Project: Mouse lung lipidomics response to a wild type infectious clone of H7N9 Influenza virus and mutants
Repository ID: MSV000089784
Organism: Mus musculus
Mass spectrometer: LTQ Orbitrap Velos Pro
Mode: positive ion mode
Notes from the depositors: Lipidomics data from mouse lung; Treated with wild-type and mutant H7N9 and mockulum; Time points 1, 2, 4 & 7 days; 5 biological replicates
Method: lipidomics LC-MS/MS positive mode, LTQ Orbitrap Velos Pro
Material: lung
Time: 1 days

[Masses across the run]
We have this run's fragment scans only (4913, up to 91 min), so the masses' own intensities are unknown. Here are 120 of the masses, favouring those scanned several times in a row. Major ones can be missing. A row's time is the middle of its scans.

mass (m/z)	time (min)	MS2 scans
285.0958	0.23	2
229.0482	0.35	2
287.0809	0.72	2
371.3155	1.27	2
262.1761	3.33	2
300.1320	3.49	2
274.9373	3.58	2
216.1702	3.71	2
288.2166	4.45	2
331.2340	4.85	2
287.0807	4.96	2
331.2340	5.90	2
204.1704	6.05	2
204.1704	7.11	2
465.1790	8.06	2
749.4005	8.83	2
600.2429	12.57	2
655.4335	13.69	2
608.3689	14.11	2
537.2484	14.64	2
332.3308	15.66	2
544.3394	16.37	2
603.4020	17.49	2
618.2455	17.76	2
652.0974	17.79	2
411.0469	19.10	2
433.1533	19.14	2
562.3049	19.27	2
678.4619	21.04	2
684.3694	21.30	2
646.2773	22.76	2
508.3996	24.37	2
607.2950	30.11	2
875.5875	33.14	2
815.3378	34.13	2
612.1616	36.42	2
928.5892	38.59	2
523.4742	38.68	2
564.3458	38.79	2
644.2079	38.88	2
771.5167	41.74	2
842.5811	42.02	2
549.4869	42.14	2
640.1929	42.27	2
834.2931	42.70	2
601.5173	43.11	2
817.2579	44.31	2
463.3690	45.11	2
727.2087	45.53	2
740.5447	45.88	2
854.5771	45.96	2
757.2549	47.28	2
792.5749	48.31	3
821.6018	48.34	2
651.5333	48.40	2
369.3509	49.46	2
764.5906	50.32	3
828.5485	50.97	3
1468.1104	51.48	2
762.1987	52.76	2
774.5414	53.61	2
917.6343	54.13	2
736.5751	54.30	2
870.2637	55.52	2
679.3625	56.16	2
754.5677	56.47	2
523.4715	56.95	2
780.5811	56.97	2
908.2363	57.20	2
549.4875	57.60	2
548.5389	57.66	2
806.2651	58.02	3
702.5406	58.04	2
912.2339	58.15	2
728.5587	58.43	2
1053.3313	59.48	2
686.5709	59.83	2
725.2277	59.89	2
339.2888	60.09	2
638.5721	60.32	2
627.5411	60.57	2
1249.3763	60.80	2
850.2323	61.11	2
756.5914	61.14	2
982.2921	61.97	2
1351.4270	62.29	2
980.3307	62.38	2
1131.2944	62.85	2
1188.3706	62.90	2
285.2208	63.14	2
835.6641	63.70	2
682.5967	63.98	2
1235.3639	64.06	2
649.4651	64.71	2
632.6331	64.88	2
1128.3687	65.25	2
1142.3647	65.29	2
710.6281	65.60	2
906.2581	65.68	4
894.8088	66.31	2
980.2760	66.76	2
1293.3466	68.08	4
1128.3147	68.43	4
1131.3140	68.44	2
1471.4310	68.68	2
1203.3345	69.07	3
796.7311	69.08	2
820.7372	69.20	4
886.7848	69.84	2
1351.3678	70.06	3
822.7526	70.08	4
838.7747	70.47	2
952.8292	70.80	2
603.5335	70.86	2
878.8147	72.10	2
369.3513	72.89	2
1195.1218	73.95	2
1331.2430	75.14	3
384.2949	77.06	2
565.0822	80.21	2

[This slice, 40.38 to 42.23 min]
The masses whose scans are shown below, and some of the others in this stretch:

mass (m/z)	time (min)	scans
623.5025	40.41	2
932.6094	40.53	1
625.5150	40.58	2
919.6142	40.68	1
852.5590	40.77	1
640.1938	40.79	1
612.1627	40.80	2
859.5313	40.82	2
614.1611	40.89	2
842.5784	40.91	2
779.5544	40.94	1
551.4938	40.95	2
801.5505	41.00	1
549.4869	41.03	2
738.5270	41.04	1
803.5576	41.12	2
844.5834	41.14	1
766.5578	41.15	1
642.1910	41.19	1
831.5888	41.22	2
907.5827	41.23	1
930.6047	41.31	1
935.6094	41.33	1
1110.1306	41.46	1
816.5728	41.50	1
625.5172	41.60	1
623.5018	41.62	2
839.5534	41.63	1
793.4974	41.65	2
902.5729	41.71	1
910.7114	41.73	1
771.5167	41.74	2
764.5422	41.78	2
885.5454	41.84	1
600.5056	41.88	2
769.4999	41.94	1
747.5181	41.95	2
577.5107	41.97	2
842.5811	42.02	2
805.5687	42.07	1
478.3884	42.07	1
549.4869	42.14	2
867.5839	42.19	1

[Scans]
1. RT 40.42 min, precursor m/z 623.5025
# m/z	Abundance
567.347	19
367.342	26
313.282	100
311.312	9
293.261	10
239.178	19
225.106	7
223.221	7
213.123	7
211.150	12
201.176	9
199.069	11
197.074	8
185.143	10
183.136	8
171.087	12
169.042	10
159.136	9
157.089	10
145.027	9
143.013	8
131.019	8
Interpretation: The ion is C41H67O4+. This scan alone may not settle the call. Some main peaks are unassigned, so the spectrum may be mixed.

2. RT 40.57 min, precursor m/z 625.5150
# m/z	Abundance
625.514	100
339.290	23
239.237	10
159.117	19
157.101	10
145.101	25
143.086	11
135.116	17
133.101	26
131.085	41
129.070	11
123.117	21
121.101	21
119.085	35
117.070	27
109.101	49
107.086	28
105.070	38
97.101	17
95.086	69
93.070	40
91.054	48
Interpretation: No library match. Candidate ion formulas, none certain: C36H69N2O6+ 0.31. By mass alone: 159.117 C12H15+, 157.101 C12H13+, 145.101 C11H13+, 143.086 C11H11+, 135.116 C10H15+, 133.101 C10H13+, 131.085 C10H11+, 129.070 C10H9+, 123.117 C9H15+, 121.101 C9H13+, 119.085 C9H11+, 117.070 C9H9+, 109.101 C8H13+, 107.086 C8H11+, 105.070 C8H9+, 97.101 C7H13+, 95.086 C7H11+, 93.070 C7H9+, 91.054 C7H7+. Possible markers: 91.054 (benzyl or tropylium).

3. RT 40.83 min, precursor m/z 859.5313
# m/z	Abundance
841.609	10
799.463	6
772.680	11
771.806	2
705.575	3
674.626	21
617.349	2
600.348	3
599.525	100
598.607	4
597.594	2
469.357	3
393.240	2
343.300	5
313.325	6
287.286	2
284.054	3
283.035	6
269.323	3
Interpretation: Probably PI 36:4, C45H79O13P, as [M+H]+. This scan alone may not settle the call. (p = 0.71).
Peak formulas, by exact mass: m/z 343.300 C24H39O+; m/z 599.525 C36H71O6+

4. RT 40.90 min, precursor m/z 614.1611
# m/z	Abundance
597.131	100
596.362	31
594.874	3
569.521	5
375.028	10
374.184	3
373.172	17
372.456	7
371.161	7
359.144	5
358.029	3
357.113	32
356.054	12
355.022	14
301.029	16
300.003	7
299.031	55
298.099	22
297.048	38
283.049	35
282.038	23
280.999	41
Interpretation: Reads as siloxane background ion. This scan alone may not settle the call. (p = 0.93)

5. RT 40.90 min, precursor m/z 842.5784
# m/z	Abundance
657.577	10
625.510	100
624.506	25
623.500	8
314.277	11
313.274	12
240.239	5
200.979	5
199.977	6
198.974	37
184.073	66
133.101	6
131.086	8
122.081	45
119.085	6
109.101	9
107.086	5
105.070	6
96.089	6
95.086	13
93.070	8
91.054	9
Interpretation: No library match. No confident formula. By mass alone: 133.101 C10H13+, 131.086 C10H11+, 122.081 C4H12NO3+, 119.085 C9H11+, 109.101 C8H13+, 107.086 C8H11+, 105.070 C8H9+, 95.086 C7H11+, 93.070 C7H9+, 91.054 C7H7+.

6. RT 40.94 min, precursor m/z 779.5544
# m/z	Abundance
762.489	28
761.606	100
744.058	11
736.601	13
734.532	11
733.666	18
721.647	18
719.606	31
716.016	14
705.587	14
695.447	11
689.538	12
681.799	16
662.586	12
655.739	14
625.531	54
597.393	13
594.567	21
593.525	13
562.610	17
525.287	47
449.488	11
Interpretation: Ion formula probably C40H80N2O10P+. Some main peaks are unassigned, so the spectrum may be mixed.

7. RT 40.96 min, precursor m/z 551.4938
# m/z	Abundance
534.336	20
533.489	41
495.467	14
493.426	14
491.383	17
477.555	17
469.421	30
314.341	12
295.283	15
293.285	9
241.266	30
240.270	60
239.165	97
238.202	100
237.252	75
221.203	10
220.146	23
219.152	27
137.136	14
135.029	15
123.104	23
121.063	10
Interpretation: Ion formula probably C35H65O4+. What was isolated is the M+2 isotope of that ion.

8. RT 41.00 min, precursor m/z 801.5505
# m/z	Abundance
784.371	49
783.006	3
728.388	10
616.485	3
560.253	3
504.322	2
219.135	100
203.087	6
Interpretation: Ion formula probably C48H73N4O6+. This ion alone may not settle the call.

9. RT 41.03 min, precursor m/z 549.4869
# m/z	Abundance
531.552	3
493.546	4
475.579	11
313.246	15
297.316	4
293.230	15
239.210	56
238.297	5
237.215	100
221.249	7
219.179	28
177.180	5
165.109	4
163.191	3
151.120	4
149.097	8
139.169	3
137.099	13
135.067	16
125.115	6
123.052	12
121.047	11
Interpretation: The ion is C35H65O4+. This scan alone may not settle the call.

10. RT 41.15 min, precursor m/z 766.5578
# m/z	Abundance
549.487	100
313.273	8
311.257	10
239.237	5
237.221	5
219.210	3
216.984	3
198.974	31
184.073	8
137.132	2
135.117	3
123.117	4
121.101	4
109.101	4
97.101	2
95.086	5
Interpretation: Ion formula probably C40H81NO10P+. (p = 0.54).
Peak formulas, by exact mass: m/z 95.086 C7H11+; m/z 109.101 C8H13+; m/z 184.073 C5H15NO4P+; m/z 237.221 C16H29O+; m/z 239.237 C16H31O+; m/z 311.257 C19H35O3+; m/z 313.273 C19H37O3+; m/z 549.487 C35H65O4+

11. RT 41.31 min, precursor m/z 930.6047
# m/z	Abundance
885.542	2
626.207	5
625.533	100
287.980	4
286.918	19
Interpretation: Ion formula probably C49H89NO13P+. (p = 0.51).
Peak formulas, by exact mass: m/z 625.533 C38H74O4P+

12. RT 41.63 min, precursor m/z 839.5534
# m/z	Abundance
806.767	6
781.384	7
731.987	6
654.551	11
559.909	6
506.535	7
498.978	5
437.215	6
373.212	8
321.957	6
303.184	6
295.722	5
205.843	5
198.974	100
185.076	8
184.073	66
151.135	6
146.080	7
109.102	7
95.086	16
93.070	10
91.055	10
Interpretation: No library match. No confident formula. By mass alone: 109.102 C8H13+, 95.086 C7H11+, 93.070 C7H9+, 91.055 C7H7+.

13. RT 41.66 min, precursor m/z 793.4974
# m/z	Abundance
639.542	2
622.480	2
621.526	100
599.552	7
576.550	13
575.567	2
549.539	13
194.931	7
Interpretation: The ion is C42H75NaO10P+. This scan alone may not settle the call.

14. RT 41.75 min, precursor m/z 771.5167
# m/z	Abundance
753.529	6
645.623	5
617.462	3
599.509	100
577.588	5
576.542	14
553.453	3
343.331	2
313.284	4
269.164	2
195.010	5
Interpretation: Ion formula probably C42H76O10P+.

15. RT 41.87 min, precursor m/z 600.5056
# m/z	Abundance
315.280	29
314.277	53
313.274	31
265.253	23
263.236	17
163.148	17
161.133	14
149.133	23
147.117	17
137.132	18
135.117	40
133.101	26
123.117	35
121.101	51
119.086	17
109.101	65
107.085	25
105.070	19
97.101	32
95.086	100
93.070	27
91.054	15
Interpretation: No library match. No confident formula. By mass alone: 163.148 C12H19+, 161.133 C12H17+, 149.133 C11H17+, 147.117 C11H15+, 137.132 C10H17+, 135.117 C10H15+, 133.101 C10H13+, 123.117 C9H15+, 121.101 C9H13+, 119.086 C9H11+, 109.101 C8H13+, 107.085 C8H11+, 105.070 C8H9+, 97.101 C7H13+, 95.086 C7H11+, 93.070 C7H9+, 91.054 C7H7+. Possible markers: 91.054 (benzyl or tropylium).

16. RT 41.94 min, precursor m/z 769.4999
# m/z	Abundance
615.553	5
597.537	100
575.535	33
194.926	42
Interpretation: Ion formula probably C40H75NaO10P+. This ion alone may not settle the call. (p = 0.70).
Peak formulas, by exact mass: m/z 575.535 C36H72NaO3+ (loss of C4H3O7P); m/z 615.553 C37H75O6+ (loss of C3NaO4P)

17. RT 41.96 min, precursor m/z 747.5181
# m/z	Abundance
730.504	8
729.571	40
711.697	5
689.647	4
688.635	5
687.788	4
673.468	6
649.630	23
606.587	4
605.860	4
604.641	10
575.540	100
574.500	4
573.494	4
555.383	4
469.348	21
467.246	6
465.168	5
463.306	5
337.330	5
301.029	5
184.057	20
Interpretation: Ion C40H76O10P+, likely [M+H]+ of C40H75O10P; structure open. This scan alone may not settle the call. (p = 0.71).
Peak formulas, by exact mass: m/z 575.540 C38H71O3+ (loss of C2H5O7P)

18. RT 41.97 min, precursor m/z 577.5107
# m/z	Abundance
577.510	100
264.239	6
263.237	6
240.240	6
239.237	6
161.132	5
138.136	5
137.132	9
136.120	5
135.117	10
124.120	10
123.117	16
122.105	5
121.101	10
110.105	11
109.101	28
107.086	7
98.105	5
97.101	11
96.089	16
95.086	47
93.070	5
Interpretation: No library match. No confident formula. By mass alone: 161.132 C12H17+, 137.132 C10H17+, 135.117 C10H15+, 123.117 C9H15+, 121.101 C9H13+, 109.101 C8H13+, 107.086 C8H11+, 97.101 C7H13+, 95.086 C7H11+, 93.070 C7H9+.

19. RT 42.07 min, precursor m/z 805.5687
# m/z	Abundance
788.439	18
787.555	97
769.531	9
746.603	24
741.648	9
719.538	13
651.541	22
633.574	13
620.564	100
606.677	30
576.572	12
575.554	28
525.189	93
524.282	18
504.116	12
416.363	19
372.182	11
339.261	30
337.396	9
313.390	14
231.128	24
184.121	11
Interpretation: Ion formula probably C42H82N2O10P+. This scan alone may not settle the call.

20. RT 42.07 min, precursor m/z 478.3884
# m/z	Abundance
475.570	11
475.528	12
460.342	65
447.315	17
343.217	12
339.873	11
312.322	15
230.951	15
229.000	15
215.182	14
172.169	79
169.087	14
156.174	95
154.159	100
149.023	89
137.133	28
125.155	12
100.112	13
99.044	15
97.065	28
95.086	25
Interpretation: Ion formula probably C29H52NO4+. This scan alone may not settle the call. (p = 0.74).
Peak formulas, by exact mass: m/z 95.086 C7H11+; m/z 97.065 C6H9O+; m/z 99.044 C5H7O2+; m/z 100.112 C6H14N+; m/z 137.133 C10H17+; m/z 149.023 C8H5O3+; m/z 154.159 C10H20N+; m/z 156.174 C10H22N+; m/z 169.087 C9H13O3+; m/z 172.169 C10H22NO+

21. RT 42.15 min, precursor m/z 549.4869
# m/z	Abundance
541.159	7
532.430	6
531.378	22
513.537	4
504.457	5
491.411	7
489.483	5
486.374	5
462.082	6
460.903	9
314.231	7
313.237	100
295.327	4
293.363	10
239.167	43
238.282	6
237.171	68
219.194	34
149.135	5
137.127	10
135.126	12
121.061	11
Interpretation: The ion is C35H65O4+. This scan alone may not settle the call.

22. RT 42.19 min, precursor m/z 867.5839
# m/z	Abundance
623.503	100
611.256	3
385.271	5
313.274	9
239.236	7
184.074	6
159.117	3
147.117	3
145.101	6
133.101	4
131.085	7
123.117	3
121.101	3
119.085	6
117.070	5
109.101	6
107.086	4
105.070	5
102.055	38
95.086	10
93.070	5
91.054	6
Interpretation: Probably PS 41:6, C47H80NO10P, as [M+NH4]+. (p = 0.74).
Peak formulas, by exact mass: m/z 91.054 C7H7+; m/z 93.070 C7H9+; m/z 95.086 C7H11+; m/z 102.055 C4H8NO2+; m/z 105.070 C8H9+; m/z 107.086 C8H11+; m/z 109.101 C8H13+; m/z 117.070 C9H9+; m/z 119.085 C9H11+; m/z 131.085 C10H11+; m/z 133.101 C10H13+; m/z 145.101 C11H13+; m/z 184.074 C5H15NO4P+; m/z 239.236 C16H31O+; m/z 313.274 C19H37O3+

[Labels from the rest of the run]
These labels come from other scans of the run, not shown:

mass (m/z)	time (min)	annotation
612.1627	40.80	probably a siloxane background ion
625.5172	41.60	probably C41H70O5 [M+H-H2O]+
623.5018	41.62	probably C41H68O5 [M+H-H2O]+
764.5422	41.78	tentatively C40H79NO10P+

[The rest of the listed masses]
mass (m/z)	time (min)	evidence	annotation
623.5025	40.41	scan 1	probably C41H67O4+ (the spectrum may be mixed)
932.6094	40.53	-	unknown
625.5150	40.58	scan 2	unknown
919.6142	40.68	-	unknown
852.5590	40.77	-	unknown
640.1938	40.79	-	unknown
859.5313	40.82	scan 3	likely PI 36:4, C45H79O13P [M+H]+
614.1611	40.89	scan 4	probably a siloxane background ion
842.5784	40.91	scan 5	unknown
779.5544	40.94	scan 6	tentatively C40H80N2O10P+ (the spectrum may be mixed)
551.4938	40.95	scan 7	perhaps an isotope peak of C35H65O4+
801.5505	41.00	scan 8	tentatively C48H73N4O6+
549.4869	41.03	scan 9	probably C35H65O4+
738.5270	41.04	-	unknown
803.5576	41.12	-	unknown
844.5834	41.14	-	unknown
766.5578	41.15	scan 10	tentatively C40H81NO10P+
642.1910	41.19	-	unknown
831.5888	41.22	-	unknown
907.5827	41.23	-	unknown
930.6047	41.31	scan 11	tentatively C49H89NO13P+
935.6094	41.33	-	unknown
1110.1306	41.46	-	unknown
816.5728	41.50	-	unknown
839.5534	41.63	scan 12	unknown
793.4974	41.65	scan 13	probably C42H75NaO10P+
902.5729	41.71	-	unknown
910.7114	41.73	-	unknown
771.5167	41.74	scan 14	tentatively C42H76O10P+
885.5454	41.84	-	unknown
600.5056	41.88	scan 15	unknown
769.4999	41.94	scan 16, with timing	probably [M+Na]+ of the molecule that gives 747.5181 (C40H75O10P)
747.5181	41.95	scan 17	probably C40H75O10P [M+H]+
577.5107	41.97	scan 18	unknown
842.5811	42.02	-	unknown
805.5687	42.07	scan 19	tentatively C42H82N2O10P+
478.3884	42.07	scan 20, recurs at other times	tentatively C29H52NO4+ (perhaps background, or a peak's tail)
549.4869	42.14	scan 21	probably C35H65O4+
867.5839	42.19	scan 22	likely PS 41:6, C47H80NO10P [M+NH4]+

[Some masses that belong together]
- At 41.95 min, 2 masses probably come from one molecule, C40H75O10P: 747.5181 [M+H]+ and 769.4999 [M+Na]+.